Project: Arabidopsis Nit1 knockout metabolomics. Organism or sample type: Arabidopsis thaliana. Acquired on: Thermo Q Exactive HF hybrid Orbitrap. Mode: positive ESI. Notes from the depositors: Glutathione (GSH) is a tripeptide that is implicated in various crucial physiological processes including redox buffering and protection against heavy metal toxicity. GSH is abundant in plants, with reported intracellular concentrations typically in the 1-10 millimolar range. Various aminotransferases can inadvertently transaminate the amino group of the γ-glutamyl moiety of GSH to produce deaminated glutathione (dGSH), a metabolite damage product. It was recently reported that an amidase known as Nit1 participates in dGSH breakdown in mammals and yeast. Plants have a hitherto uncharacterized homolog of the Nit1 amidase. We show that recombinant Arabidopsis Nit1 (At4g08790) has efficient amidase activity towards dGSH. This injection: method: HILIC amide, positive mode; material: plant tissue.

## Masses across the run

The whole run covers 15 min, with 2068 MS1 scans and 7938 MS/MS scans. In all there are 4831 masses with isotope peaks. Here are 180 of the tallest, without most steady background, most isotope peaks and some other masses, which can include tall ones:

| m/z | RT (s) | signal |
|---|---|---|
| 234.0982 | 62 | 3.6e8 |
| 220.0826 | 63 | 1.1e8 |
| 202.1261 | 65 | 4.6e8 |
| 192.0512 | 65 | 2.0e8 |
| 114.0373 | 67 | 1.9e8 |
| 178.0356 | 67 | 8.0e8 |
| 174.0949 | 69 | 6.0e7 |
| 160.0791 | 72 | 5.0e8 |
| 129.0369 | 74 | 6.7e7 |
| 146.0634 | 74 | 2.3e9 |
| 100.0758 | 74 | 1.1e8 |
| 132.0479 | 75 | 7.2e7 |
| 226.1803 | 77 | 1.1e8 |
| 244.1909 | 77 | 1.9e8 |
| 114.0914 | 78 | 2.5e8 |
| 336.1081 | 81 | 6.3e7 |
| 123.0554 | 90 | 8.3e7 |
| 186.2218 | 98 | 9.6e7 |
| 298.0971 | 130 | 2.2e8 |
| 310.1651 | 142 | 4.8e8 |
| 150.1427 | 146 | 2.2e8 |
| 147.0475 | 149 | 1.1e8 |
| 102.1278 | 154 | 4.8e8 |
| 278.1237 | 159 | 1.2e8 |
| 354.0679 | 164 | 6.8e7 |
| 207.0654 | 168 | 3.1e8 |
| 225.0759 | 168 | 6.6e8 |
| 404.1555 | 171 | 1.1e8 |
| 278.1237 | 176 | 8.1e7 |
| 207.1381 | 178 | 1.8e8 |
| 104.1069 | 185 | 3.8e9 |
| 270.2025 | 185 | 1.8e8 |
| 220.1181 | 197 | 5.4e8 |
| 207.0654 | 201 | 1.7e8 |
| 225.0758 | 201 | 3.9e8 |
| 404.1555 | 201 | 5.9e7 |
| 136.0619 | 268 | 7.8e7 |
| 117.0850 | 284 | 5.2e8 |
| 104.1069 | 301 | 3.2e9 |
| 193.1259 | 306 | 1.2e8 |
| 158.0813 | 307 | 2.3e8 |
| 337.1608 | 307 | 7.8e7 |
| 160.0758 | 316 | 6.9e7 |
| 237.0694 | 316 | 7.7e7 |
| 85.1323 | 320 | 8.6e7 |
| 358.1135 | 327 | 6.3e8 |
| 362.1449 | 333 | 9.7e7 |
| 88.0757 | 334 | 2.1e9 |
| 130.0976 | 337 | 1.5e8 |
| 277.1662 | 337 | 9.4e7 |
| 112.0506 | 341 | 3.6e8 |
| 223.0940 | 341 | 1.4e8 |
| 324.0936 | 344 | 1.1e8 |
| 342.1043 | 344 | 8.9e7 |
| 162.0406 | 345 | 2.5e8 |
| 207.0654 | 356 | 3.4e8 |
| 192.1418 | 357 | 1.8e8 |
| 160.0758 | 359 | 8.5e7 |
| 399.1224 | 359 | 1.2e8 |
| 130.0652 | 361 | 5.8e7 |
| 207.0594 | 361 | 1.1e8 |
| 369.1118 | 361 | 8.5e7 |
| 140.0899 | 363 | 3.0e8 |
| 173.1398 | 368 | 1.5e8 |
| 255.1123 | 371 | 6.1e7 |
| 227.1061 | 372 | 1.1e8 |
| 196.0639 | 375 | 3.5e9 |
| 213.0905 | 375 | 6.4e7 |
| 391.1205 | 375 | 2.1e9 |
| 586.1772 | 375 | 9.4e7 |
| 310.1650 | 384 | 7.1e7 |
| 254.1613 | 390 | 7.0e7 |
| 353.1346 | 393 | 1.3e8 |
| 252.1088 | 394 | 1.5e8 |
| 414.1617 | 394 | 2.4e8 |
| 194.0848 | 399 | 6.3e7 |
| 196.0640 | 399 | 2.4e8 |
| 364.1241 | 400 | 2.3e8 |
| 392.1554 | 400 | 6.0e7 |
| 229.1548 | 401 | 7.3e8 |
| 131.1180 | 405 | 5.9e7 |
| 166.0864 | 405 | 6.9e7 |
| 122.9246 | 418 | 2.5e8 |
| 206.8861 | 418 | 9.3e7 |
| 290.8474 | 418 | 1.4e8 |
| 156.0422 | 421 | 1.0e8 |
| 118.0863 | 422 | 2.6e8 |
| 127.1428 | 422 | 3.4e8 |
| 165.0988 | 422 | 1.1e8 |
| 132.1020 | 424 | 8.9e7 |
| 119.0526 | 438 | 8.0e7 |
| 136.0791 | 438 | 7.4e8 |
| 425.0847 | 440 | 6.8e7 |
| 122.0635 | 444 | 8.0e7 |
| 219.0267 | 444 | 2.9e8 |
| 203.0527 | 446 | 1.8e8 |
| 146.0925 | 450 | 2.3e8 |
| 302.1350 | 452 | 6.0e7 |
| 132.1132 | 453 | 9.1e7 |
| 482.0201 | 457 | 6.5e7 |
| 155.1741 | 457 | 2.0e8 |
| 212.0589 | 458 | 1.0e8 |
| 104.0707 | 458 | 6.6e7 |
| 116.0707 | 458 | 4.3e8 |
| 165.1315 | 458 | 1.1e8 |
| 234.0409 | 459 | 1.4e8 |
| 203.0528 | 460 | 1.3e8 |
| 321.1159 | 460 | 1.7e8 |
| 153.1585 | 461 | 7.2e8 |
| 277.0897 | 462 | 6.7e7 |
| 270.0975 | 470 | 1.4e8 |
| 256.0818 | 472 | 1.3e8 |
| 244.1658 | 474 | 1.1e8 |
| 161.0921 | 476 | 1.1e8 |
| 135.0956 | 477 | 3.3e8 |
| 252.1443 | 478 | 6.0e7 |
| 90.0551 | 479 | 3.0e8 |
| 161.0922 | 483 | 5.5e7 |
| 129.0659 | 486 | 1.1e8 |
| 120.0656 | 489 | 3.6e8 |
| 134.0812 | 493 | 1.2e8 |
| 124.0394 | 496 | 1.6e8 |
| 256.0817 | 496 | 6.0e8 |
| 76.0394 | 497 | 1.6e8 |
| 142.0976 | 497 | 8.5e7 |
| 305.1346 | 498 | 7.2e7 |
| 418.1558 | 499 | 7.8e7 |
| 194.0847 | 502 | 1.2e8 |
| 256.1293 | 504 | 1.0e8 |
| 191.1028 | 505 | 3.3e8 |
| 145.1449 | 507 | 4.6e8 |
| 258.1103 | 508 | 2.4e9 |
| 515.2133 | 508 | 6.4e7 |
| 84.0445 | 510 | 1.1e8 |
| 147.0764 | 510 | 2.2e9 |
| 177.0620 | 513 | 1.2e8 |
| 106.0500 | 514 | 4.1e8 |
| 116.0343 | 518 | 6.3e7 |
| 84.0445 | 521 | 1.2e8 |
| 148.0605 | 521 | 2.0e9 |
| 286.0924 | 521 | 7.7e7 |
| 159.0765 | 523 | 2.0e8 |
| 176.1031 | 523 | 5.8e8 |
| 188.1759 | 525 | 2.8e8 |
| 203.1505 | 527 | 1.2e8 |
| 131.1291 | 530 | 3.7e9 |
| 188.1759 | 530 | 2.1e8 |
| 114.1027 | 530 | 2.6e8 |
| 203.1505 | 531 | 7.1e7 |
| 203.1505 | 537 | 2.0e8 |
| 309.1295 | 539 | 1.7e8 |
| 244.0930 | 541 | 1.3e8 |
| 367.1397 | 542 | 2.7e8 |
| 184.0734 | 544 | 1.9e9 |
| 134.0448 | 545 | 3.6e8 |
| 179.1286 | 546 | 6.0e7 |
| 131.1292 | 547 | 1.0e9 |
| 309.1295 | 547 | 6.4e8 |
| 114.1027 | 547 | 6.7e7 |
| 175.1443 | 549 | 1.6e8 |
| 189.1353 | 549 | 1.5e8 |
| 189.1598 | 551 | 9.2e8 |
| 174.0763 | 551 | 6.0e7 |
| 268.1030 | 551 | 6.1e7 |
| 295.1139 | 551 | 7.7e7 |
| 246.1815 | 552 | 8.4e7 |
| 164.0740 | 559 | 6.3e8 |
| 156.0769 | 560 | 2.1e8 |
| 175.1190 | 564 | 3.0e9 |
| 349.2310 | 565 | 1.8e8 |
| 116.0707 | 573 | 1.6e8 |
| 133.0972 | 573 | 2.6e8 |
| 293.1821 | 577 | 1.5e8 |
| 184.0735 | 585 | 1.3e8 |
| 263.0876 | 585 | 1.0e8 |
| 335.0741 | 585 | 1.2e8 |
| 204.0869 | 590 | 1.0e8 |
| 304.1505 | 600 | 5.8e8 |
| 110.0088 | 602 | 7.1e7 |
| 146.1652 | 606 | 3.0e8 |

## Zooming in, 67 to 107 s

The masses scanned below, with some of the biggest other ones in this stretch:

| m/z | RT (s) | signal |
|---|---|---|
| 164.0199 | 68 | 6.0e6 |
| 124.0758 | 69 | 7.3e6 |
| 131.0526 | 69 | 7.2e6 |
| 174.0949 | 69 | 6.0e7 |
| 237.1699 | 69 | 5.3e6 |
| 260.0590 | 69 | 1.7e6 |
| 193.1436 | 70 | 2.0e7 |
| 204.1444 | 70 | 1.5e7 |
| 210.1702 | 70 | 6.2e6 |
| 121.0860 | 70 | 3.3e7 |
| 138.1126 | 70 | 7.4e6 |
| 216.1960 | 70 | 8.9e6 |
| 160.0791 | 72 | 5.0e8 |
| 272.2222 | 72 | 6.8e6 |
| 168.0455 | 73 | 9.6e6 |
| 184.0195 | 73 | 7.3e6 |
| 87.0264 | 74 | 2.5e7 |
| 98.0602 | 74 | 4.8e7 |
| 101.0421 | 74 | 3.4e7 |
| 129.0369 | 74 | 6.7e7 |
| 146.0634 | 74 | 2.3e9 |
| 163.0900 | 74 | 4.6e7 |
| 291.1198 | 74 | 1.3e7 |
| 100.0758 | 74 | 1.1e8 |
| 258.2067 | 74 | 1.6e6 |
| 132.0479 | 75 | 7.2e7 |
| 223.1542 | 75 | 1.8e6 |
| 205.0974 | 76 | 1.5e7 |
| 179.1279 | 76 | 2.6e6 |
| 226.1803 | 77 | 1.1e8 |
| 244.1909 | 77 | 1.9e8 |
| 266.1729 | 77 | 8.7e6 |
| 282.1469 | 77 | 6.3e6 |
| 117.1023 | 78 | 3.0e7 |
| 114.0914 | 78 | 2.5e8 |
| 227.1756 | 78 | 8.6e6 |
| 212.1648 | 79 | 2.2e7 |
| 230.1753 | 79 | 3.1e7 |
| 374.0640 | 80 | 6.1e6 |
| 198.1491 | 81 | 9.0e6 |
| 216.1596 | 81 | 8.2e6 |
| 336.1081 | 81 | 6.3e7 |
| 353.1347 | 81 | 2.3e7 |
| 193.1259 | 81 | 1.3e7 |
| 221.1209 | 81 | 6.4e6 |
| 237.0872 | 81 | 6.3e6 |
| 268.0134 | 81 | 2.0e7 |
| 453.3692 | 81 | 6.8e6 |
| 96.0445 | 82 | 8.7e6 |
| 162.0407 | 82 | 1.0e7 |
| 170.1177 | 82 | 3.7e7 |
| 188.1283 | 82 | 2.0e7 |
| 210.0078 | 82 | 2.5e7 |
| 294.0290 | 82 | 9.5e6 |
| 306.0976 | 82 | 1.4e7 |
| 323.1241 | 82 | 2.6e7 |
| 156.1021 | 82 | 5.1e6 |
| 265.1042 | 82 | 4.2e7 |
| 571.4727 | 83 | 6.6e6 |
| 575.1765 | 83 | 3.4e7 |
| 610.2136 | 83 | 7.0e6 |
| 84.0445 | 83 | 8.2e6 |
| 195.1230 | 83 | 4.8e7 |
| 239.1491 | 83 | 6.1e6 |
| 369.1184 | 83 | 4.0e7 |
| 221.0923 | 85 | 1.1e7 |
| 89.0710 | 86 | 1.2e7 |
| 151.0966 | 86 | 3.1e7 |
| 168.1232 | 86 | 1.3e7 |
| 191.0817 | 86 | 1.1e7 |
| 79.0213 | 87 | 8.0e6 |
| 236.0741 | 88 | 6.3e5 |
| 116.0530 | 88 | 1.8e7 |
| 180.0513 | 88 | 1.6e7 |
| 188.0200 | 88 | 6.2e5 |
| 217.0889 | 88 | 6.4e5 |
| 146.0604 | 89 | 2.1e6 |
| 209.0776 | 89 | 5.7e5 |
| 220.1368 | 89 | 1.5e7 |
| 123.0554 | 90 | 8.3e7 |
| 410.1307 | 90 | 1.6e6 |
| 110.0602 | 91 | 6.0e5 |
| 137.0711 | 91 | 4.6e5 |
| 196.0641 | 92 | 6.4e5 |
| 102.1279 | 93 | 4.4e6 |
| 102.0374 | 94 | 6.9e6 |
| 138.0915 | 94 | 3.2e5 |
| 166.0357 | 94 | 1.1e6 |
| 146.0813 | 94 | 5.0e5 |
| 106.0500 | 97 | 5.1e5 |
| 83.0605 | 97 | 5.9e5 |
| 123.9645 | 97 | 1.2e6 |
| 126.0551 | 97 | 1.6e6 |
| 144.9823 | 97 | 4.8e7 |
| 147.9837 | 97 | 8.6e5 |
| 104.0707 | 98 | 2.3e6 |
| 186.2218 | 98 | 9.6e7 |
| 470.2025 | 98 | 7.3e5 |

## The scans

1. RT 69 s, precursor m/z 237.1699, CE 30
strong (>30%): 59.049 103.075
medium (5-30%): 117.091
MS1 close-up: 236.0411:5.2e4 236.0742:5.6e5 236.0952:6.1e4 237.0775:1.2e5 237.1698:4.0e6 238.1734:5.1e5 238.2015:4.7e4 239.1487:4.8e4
Likely formula C11H24O5 ([M+H]+, ion C11H25O5+). Confidence 0.99. Likely class: Organooxygen compounds.
Peak formulas, by exact mass:
59.049 C3H7O+
103.075 C5H11O2+
117.091 C6H13O2+

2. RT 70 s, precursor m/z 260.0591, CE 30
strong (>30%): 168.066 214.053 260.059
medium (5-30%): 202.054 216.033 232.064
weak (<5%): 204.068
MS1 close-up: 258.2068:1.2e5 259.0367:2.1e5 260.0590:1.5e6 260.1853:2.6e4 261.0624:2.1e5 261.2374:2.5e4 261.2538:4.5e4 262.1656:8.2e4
Ion formula C10H14NO5S+; adduct and structure open. Confidence 0.98. Likely class: Carboxylic acids and derivatives.
Peak formulas, by exact mass:
168.066 C8H10NO3+
202.054 C8H12NO3S+
204.068 C8H14NO3S+
214.053 C9H12NO3S+
216.033 C8H10NO4S+
232.064 C9H14NO4S+
260.059 C10H14NO5S+ (precursor)

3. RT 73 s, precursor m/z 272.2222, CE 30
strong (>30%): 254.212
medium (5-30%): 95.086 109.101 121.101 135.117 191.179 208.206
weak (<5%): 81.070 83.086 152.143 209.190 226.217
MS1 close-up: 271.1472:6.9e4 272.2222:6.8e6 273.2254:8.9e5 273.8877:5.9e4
Likely formula C15H29NO3 ([M+H]+, ion C15H30NO3+). Confidence 0.98.
Ranked candidates for C15H29NO3 [M+H]+:
16% 15-amino-15-oxopentadecanoic acid, NC(=O)CCCCCCCCCCCCCC(=O)O (in silico)
84% none of these
Peak formulas, by exact mass:
81.070 C6H9+
83.086 C6H11+
95.086 C7H11+
109.101 C8H13+
121.101 C9H13+
135.117 C10H15+
152.143 C10H18N+
191.179 C14H23+
208.206 C14H26N+
209.190 C14H25O+
226.217 C14H28NO+
254.212 C15H28NO2+

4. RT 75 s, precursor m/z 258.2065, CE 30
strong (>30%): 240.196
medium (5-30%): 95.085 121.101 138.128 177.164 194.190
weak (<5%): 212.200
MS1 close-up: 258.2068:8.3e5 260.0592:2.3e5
Likely formula C14H27NO3 ([M+H]+, ion C14H28NO3+). Confidence 0.96.
Ranked candidates for C14H27NO3 [M+H]+:
12% 14-amino-14-oxotetradecanoic acid, NC(=O)CCCCCCCCCCCCC(=O)O (in silico)
6% 14-amino-7-oxotetradecanoic acid, NCCCCCCCC(=O)CCCCCC(=O)O
82% none of these
Peak formulas, by exact mass:
95.085 C7H11+
121.101 C9H13+
138.128 C9H16N+
177.164 C13H21+
194.190 C13H24N+
212.200 C13H26NO+
240.196 C14H26NO2+

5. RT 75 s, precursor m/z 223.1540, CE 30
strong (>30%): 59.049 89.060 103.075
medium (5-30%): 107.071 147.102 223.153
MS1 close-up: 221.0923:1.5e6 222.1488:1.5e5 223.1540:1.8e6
Likely Tetraglyme, COCCOCCOCCOCCOC or a close isomer (C10H22O5, [M+H]+). Confidence 0.73.
Ranked candidates for C10H22O5 [M+H]+:
39% Tetraglyme, COCCOCCOCCOCCOC
4% CC(O)COC(C)COCCOCCO (in silico)
57% none of these
Peak formulas, by exact mass:
59.049 C3H7O+
89.060 C4H9O2+
103.075 C5H11O2+
107.071 C4H11O3+
147.102 C7H15O3+
223.153 C10H23O5+ (precursor)

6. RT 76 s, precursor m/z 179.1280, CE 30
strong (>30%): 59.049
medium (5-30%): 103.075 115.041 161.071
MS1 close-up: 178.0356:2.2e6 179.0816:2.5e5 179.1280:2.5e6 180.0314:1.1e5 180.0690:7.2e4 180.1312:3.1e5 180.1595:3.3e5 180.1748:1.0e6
Likely formula C8H18O4 ([M+H]+, ion C8H19O4+). Confidence 0.98. Likely class: Organooxygen compounds.
Peak formulas, by exact mass:
59.049 C3H7O+
103.075 C5H11O2+

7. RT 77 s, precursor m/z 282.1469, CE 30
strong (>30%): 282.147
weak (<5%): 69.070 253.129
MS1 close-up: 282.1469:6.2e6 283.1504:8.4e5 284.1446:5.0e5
Ion formula C13H25KNO3+; adduct and structure open. This ion alone may not settle the call. Confidence 0.96.
Peak formulas, by exact mass:
69.070 C5H9+
282.147 C13H25KNO3+ (precursor)

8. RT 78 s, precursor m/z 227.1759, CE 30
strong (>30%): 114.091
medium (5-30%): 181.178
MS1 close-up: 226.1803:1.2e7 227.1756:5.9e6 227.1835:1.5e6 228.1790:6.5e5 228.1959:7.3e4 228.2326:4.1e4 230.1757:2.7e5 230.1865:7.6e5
Ion formula C12H23N2O2+; adduct and structure open. Confidence 0.95.
Peak formulas, by exact mass:
114.091 C6H12NO+

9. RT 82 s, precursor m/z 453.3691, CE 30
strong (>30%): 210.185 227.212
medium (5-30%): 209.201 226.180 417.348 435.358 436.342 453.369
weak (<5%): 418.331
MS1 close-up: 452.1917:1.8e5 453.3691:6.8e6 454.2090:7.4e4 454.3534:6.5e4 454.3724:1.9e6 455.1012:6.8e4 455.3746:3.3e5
Ion formula probably C26H49N2O4+. Confidence 0.85.
Peak formulas, by exact mass:
209.201 C13H25N2+
210.185 C13H24NO+
226.180 C13H24NO2+
227.212 C13H27N2O+
417.348 C26H45N2O2+
418.331 C26H44NO3+
435.358 C26H47N2O3+
436.342 C26H46NO4+
453.369 C26H49N2O4+ (precursor)

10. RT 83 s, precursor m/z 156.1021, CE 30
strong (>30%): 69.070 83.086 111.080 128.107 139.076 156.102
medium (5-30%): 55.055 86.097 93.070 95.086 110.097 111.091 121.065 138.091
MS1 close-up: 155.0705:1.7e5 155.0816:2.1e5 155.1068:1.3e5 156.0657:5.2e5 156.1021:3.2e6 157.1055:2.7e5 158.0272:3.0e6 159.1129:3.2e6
Ion formula C8H14NO2+; adduct and structure open. Confidence 1.00.
Peak formulas, by exact mass:
55.055 C4H7+
69.070 C5H9+
83.086 C6H11+
86.097 C5H12N+
93.070 C7H9+
95.086 C7H11+
110.097 C7H12N+
111.080 C7H11O+
121.065 C8H9O+
128.107 C7H14NO+
138.091 C8H12NO+
139.076 C8H11O2+
156.102 C8H14NO2+ (precursor)

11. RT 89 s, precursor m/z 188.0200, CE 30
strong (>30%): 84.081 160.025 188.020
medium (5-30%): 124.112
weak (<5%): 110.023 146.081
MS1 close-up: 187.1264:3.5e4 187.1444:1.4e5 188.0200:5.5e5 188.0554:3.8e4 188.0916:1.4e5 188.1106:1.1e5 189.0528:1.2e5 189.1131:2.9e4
Neutral losses: CO to 160.025. Tentative formulas, best first: C7H10NOS2+ 0.85. The first would be C7H9NOS2 as [M+H]+. If C7H10NOS2+: assigned ions: 160.025 C6H10NS2+, 84.081 C5H10N+.

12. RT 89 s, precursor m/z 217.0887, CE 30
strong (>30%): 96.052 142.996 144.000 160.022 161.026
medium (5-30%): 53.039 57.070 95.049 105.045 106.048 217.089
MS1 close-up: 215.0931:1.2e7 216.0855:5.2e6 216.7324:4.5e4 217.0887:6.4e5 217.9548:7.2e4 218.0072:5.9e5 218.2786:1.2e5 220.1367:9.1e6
Likely magnesium adduct ion: MgC4H16N3O4Na+. Confidence 0.55.

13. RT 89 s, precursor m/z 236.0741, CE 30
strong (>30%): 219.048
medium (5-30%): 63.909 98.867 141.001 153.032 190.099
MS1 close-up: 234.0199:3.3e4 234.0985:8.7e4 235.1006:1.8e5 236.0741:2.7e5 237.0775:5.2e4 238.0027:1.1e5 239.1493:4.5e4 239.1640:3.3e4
Ion formula probably C12H14NO2S+. Confidence 0.55.
Peak formulas, by exact mass:
141.001 C6H5O2S+
190.099 C12H14O2+•
219.048 C12H11O2S+

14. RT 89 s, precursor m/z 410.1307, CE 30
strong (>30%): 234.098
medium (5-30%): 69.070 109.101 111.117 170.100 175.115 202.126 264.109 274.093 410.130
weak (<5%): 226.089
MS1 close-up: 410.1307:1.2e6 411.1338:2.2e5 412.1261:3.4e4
Neutral losses: C6H8O6 to 234.098. Low-mass fragments fit 111.117 C8H15+, 109.101 C8H13+, 69.070 C5H9+. Tentative formulas, best first: C16H28NO7S2+ 0.11.

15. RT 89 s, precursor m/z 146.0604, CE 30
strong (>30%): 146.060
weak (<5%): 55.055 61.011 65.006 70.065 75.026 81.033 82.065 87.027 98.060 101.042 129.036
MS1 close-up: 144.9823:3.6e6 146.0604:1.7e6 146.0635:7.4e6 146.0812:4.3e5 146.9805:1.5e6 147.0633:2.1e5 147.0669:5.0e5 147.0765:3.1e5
Ion formula probably C9H8NO+. The spectrum may be mixed.

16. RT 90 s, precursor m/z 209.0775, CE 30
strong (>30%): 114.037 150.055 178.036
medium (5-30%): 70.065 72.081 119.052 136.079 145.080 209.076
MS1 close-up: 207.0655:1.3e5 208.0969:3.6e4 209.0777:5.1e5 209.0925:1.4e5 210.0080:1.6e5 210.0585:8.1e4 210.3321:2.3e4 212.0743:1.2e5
Likely formula C7H16N2OS2 ([M+H]+, ion C7H17N2OS2+). Confidence 0.93. Likely class: Thioureas.
Peak formulas, by exact mass:
70.065 C4H8N+
72.081 C4H10N+
114.037 C5H8NS+
119.052 C5H11OS+
136.079 C5H14NOS+
145.080 C6H13N2S+
178.036 C6H12NOS2+
209.076 C7H17N2OS2+ (precursor)

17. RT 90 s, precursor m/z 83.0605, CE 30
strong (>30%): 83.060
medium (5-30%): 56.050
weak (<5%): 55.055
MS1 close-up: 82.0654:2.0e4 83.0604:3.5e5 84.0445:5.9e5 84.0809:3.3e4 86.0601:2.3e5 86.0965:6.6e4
Likely formula C4H6N2 ([M+H]+, ion C4H7N2+). Confidence 0.93.
Ranked candidates for C4H6N2 [M+H]+:
9% Fomepizole, Cc1cn[nH]c1
5% 4-methylimidazole, Cc1cnc[nH]1
4% N-methylpyrazole, Cn1cccn1
3% 5-methyl-1H-pyrazole, Cc1ccn[nH]1
3% 1-Methylimidazole, Cn1ccnc1
76% none of these
Peak formulas, by exact mass:
56.050 C3H6N+
83.060 C4H7N2+ (precursor)

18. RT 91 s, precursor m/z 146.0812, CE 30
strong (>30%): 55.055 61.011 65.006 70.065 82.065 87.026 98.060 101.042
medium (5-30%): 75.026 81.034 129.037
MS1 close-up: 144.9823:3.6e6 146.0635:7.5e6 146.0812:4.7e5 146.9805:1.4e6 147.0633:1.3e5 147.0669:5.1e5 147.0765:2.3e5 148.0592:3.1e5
Ion formula C6H12NO3+; adduct and structure open. The spectrum may be mixed.

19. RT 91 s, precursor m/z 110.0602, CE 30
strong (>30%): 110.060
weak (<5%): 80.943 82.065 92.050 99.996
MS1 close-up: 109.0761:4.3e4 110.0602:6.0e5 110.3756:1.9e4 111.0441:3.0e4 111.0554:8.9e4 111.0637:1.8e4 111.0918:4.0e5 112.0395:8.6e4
Likely formula C6H7NO ([M+H]+, ion C6H8NO+). Confidence 0.78.
Peak formulas, by exact mass:
82.065 C5H8N+
92.050 C6H6N+
110.060 C6H8NO+ (precursor)

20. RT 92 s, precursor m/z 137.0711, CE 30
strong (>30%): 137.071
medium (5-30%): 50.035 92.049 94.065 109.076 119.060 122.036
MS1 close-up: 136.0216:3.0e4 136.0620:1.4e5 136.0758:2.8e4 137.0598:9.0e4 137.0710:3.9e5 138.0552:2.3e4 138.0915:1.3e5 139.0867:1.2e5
Ion formula C7H9N2O+; adduct and structure open. Confidence 1.00.
Peak formulas, by exact mass:
92.049 C6H6N+
94.065 C6H8N+
109.076 C6H9N2+
119.060 C7H7N2+
137.071 C7H9N2O+ (precursor)

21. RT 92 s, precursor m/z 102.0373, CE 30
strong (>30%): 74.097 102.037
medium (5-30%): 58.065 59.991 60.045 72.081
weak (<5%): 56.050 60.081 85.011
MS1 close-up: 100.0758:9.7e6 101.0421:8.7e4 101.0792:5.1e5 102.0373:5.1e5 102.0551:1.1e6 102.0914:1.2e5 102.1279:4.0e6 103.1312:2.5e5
Likely formula C4H7NS ([M+H]+, ion C4H8NS+). The spectrum may be mixed.

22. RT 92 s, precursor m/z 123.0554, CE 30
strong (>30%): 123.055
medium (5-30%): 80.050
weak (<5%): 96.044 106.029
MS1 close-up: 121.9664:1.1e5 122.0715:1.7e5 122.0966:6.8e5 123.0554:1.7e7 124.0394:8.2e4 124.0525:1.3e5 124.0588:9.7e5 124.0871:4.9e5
Likely Nicotinamide, NC(=O)c1cccnc1 or a close isomer (C6H6N2O, [M+H]+). Confidence 0.71. Likely class: Pyridines and derivatives.
Ranked candidates for C6H6N2O [M+H]+:
44% Nicotinamide, NC(=O)c1cccnc1
56% none of these
Peak formulas, by exact mass:
80.050 C5H6N+
96.044 C5H6NO+
106.029 C6H4NO+
123.055 C6H7N2O+ (precursor)

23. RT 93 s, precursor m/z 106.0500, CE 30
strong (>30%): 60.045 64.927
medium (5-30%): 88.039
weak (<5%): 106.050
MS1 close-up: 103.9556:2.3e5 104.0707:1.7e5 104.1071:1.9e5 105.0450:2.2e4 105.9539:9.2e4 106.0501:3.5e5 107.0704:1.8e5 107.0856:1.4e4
Likely formula C3H7NO3 ([M+H]+, ion C3H8NO3+). Some main peaks are unassigned, so the spectrum may be mixed.

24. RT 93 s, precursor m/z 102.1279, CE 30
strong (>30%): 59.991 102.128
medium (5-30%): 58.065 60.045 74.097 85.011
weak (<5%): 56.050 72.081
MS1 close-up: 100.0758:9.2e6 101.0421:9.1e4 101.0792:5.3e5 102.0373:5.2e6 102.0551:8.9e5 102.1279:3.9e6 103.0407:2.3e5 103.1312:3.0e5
Ion formula C6H16N+; adduct and structure open. The spectrum may be mixed.

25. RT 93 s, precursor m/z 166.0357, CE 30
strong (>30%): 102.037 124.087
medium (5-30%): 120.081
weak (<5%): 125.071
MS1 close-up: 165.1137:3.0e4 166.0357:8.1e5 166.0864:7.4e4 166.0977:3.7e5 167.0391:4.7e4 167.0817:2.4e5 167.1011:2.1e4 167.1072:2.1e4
Ion formula probably C5H12NOS2+. Confidence 0.57.
Ranked candidates for C5H11NOS2 [M+H]+:
19% 4-methylsulfinylbutanethioamide, CS(=O)CCCC(N)=S
4% N-[3-[(R)-methylsulfinyl]propyl]methanethioamide, CS(=O)CCCNC=S
3% CCCNC(=S)[S+](C)[O-] (in silico)
74% none of these
Peak formulas, by exact mass:
102.037 C4H8NS+

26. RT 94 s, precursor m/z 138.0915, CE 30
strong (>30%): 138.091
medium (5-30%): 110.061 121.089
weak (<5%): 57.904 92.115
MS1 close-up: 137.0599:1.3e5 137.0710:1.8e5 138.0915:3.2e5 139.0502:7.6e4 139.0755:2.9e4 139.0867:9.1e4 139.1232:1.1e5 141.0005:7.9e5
Likely formula C8H11NO ([M+H]+, ion C8H12NO+). Confidence 0.85.
Ranked candidates for C8H11NO [M+H]+:
8% 6-ethyl-2-nitrosocyclohexa-1,3-diene, CCC1C=C(N=O)C=CC1
5% 3,4,5-trimethyl-1-oxidopyridin-1-ium, Cc1c[n+]([O-])cc(C)c1C
3% p-phenetidine, CCOc1ccc(N)cc1
84% none of these
Peak formulas, by exact mass:
110.061 C6H8NO+
121.089 C8H11N+•
138.091 C8H12NO+ (precursor)

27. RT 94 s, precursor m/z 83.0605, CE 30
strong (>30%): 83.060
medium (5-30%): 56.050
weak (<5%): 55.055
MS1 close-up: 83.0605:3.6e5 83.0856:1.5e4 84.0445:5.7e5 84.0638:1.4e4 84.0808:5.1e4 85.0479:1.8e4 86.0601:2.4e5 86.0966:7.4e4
Likely formula C4H6N2 ([M+H]+, ion C4H7N2+). Confidence 0.93.
Ranked candidates for C4H6N2 [M+H]+:
9% Fomepizole, Cc1cn[nH]c1
5% 4-methylimidazole, Cc1cnc[nH]1
4% N-methylpyrazole, Cn1cccn1
3% 5-methyl-1H-pyrazole, Cc1ccn[nH]1
3% 1-Methylimidazole, Cn1ccnc1
76% none of these
Peak formulas, by exact mass:
56.050 C3H6N+
83.060 C4H7N2+ (precursor)

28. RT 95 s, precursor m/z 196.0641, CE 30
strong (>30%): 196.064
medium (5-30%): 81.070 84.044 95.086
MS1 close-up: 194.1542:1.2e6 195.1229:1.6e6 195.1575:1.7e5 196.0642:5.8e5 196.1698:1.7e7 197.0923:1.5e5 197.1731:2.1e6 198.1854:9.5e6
Ion formula probably C6H14NO4S+. A better scan would help confirm this. Confidence 0.87. The spectrum may be mixed.
Peak formulas, by exact mass:
81.070 C6H9+
84.044 C4H6NO+
196.064 C6H14NO4S+ (precursor)

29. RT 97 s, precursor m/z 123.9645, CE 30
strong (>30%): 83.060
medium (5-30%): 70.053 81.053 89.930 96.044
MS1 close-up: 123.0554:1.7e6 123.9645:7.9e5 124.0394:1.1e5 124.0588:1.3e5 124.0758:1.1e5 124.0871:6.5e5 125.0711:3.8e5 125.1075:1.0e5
No annotation. The spectrum may be mixed.

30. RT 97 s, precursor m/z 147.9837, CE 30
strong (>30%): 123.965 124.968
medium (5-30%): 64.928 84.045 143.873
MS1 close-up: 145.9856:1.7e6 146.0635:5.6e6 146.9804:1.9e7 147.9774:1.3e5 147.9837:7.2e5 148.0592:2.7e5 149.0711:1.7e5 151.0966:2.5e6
Likely inorganic or metal-containing ion. Confidence 0.80.

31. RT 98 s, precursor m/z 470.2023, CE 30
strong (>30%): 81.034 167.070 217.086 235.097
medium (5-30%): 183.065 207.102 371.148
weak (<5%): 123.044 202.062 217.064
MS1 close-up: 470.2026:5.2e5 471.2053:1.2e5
Likely formula C22H28O10 ([M+NH4]+, ion C22H32NO10+). Confidence 0.97.
Peak formulas, by exact mass:
81.034 C5H5O+
123.044 C7H7O2+
167.070 C9H11O3+
183.065 C9H11O4+
207.102 C12H15O3+
217.086 C13H13O3+
235.097 C13H15O4+

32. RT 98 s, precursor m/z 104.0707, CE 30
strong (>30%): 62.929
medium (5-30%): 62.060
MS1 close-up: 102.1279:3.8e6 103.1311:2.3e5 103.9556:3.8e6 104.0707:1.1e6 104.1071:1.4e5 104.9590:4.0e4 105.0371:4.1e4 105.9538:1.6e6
Ion formula probably C4H10NO2+. This ion alone may not settle the call. Some main peaks are unassigned, so the spectrum may be mixed. The spectrum may be mixed.

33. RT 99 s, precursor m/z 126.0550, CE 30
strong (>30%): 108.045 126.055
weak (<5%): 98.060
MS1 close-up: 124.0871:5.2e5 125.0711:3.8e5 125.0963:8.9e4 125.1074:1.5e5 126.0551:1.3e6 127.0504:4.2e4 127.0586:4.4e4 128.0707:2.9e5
Likely formula C6H7NO2 ([M+H]+, ion C6H8NO2+). Confidence 0.89.
Peak formulas, by exact mass:
98.060 C5H8NO+
108.045 C6H6NO+
126.055 C6H8NO2+ (precursor)

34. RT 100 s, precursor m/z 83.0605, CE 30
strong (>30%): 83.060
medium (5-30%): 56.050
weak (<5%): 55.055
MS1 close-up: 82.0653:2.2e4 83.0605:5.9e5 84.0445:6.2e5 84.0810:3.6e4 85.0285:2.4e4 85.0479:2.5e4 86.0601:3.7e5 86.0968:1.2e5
Likely formula C4H6N2 ([M+H]+, ion C4H7N2+). A better scan would help confirm this. Confidence 0.82.
Ranked candidates for C4H6N2 [M+H]+:
31% Fomepizole, Cc1cn[nH]c1
3% 1-Methylimidazole, Cn1ccnc1
3% 4-methylimidazole, Cc1cnc[nH]1
63% none of these
Peak formulas, by exact mass:
56.050 C3H6N+
83.060 C4H7N2+ (precursor)

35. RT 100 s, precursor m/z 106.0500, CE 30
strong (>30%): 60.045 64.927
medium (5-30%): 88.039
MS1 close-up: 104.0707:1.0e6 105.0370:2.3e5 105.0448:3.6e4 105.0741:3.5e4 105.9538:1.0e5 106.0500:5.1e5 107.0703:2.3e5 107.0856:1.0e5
Likely formula C3H7NO3 ([M+H]+, ion C3H8NO3+). Some main peaks are unassigned, so the spectrum may be mixed.

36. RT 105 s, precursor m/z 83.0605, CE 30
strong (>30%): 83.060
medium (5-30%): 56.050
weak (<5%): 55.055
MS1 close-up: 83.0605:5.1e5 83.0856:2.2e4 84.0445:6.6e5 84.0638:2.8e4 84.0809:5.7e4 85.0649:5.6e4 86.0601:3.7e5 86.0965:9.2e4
Likely formula C4H6N2 ([M+H]+, ion C4H7N2+). Confidence 0.93.
Ranked candidates for C4H6N2 [M+H]+:
9% Fomepizole, Cc1cn[nH]c1
5% 4-methylimidazole, Cc1cnc[nH]1
4% N-methylpyrazole, Cn1cccn1
3% 5-methyl-1H-pyrazole, Cc1ccn[nH]1
3% 1-Methylimidazole, Cn1ccnc1
76% none of these
Peak formulas, by exact mass:
56.050 C3H6N+
83.060 C4H7N2+ (precursor)

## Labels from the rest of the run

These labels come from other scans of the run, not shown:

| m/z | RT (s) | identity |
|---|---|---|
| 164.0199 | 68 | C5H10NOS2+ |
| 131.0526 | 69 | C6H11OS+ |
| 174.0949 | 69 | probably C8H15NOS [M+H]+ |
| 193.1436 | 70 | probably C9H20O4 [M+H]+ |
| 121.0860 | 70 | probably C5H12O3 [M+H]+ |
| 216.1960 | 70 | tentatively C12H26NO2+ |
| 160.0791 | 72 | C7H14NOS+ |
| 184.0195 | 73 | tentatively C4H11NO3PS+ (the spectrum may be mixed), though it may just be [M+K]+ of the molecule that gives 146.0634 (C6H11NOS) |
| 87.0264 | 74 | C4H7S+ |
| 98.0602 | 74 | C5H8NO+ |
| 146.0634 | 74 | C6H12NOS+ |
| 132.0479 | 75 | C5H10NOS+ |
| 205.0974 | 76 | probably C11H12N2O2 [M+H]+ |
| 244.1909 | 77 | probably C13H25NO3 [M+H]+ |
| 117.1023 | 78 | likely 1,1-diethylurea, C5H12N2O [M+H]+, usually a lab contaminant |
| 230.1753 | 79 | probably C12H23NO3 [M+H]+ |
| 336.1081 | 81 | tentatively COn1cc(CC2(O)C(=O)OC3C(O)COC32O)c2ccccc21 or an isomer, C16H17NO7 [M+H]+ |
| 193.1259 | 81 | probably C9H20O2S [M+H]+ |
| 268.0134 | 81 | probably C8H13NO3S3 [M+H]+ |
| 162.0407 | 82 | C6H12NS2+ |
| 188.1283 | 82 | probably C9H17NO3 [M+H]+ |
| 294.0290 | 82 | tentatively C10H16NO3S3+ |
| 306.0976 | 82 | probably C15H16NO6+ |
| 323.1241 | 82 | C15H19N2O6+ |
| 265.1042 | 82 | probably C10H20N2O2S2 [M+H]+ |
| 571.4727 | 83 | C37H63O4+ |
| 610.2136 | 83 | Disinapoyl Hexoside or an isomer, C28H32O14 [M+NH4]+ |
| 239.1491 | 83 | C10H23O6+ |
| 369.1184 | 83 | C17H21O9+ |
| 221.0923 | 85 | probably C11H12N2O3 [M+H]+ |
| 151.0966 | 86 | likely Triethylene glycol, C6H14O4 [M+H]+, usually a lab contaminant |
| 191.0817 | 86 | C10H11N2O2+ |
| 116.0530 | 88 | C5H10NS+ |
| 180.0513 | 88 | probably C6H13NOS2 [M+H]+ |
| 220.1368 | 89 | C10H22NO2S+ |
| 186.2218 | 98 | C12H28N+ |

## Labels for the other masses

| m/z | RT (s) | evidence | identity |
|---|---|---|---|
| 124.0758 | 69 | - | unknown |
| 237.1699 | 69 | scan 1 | probably C11H24O5 [M+H]+ |
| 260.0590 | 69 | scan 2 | C10H14NO5S+ |
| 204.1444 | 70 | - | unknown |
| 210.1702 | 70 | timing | probably [M+NH4]+ of the molecule that gives 193.1436 (C9H20O4) |
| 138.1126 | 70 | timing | probably [M+NH4]+ of the molecule that gives 121.0860 (C5H12O3) |
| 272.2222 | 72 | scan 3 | probably C15H29NO3 [M+H]+ |
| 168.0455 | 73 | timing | probably [M+Na]+ of the molecule that gives 146.0634 (C6H11NOS) |
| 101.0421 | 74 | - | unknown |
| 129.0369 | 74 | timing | probably [M+H-NH3]+ of the molecule that gives 146.0634 (C6H11NOS) |
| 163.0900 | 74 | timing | probably [M+NH4]+ of the molecule that gives 146.0634 (C6H11NOS) |
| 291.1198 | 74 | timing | probably [2M+H]+ of the molecule that gives 146.0634 (C6H11NOS) |
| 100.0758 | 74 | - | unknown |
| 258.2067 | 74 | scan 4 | probably C14H27NO3 [M+H]+ |
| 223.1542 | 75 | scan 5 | likely Tetraglyme or an isomer, C10H22O5 [M+H]+, usually a lab contaminant |
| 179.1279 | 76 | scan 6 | probably C8H18O4 [M+H]+ |
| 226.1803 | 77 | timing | probably [M+H-H2O]+ of the molecule that gives 244.1909 (C13H25NO3) |
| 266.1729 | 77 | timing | probably [M+Na]+ of the molecule that gives 244.1909 (C13H25NO3) |
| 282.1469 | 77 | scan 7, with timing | probably [M+K]+ of the molecule that gives 244.1909 (C13H25NO3) |
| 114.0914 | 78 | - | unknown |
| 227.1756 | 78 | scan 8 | C12H23N2O2+ |
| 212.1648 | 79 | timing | probably [M+H-H2O]+ of the molecule that gives 230.1753 (C12H23NO3) |
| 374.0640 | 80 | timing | probably [M+K]+ of the molecule that gives 336.1081 (tentatively COn1cc(CC2(O)C(=O)OC3C(O)COC32O)c2ccccc21 or an isomer) |
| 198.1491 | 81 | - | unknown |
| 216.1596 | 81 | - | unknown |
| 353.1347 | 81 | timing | probably [M+NH4]+ of the molecule that gives 336.1081 (tentatively COn1cc(CC2(O)C(=O)OC3C(O)COC32O)c2ccccc21 or an isomer) |
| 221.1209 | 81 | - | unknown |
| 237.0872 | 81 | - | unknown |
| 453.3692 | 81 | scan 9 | tentatively C26H49N2O4+ |
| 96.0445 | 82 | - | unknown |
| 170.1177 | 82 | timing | probably [M+H-H2O]+ of the molecule that gives 188.1283 (C9H17NO3) |
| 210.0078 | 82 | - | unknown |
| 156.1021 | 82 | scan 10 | C8H14NO2+ |
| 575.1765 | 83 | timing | probably [M+H-H2O]+ of the molecule that gives 610.2136 (Disinapoyl Hexoside or an isomer) |
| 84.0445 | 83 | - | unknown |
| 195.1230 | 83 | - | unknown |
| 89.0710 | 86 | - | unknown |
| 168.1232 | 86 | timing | probably [M+NH4]+ of the molecule that gives 151.0966 (likely Triethylene glycol), usually a lab contaminant |
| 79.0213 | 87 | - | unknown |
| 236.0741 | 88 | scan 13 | tentatively C12H14NO2S+ |
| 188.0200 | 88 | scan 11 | unknown |
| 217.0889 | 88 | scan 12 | probably a magnesium adduct ion |
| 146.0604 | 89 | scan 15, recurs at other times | tentatively C9H8NO+ (the spectrum may be mixed) (perhaps background, or a peak's tail) |
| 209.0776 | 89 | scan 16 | probably C7H16N2OS2 [M+H]+ |
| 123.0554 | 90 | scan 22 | likely Nicotinamide or an isomer, C6H6N2O [M+H]+ |
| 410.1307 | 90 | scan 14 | unknown |
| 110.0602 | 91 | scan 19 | probably C6H7NO [M+H]+ |
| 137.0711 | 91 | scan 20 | C7H9N2O+ |
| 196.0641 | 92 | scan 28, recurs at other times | tentatively C6H14NO4S+ (the spectrum may be mixed) (perhaps background, or a peak's tail) |
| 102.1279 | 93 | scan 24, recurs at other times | probably C6H16N+ (the spectrum may be mixed) (perhaps background, or a peak's tail) |
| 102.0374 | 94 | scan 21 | probably C4H7NS [M+H]+ (the spectrum may be mixed) |
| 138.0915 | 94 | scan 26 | probably C8H11NO [M+H]+ |
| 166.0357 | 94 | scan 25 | tentatively C5H12NOS2+ |
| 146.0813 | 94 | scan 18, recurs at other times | probably C6H12NO3+ (the spectrum may be mixed) (perhaps background, or a peak's tail) |
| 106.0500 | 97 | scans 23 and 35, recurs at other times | probably C3H7NO3 [M+H]+ (the spectrum may be mixed) (perhaps background, or a peak's tail) |
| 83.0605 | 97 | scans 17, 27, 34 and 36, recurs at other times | probably C4H6N2 [M+H]+ (perhaps background, or a peak's tail) |
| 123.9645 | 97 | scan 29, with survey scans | probably an isotope peak of 121.9663 |
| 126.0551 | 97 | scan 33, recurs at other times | probably C6H7NO2 [M+H]+ (perhaps background, or a peak's tail) |
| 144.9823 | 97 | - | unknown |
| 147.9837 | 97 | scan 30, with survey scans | probably an isotope peak of 144.9823 |
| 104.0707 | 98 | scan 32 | tentatively C4H10NO2+ (the spectrum may be mixed) |
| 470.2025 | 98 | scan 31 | probably C22H28O10 [M+NH4]+ |

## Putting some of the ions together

- At 70 s, 2 masses probably come from one molecule, C9H20O4: 193.1436 [M+H]+ and 210.1702 [M+NH4]+.
- At 70 s, 2 masses probably come from one molecule, C5H12O3: 121.0860 [M+H]+ and 138.1126 [M+NH4]+.
- At 74 s, 5 masses probably come from one molecule, C6H11NOS: 146.0634 [M+H]+, 168.0455 [M+Na]+, 163.0900 [M+NH4]+, 291.1198 [2M+H]+ and 129.0369 [M+H-NH3]+.
- At 77 s, 4 masses probably come from one molecule, C13H25NO3: 244.1909 [M+H]+, 266.1729 [M+Na]+, 282.1469 [M+K]+ and 226.1803 [M+H-H2O]+.
- At 79 s, 2 masses probably come from one molecule, C12H23NO3: 230.1753 [M+H]+ and 212.1648 [M+H-H2O]+.
- At 81 s, 3 masses probably come from one molecule, tentatively COn1cc(CC2(O)C(=O)OC3C(O)COC32O)c2ccccc21 or an isomer (C16H17NO7): 336.1081 [M+H]+, 353.1347 [M+NH4]+ and 374.0640 [M+K]+.
- At 82 s, 2 masses probably come from one molecule, C9H17NO3: 188.1283 [M+H]+ and 170.1177 [M+H-H2O]+.
- At 83 s, 2 masses probably come from one molecule, Disinapoyl Hexoside or an isomer (C28H32O14): 610.2136 [M+NH4]+ and 575.1765 [M+H-H2O]+.
- At 86 s, 2 masses probably come from one molecule, likely Triethylene glycol (C6H14O4), usually a lab contaminant: 151.0966 [M+H]+ and 168.1232 [M+NH4]+.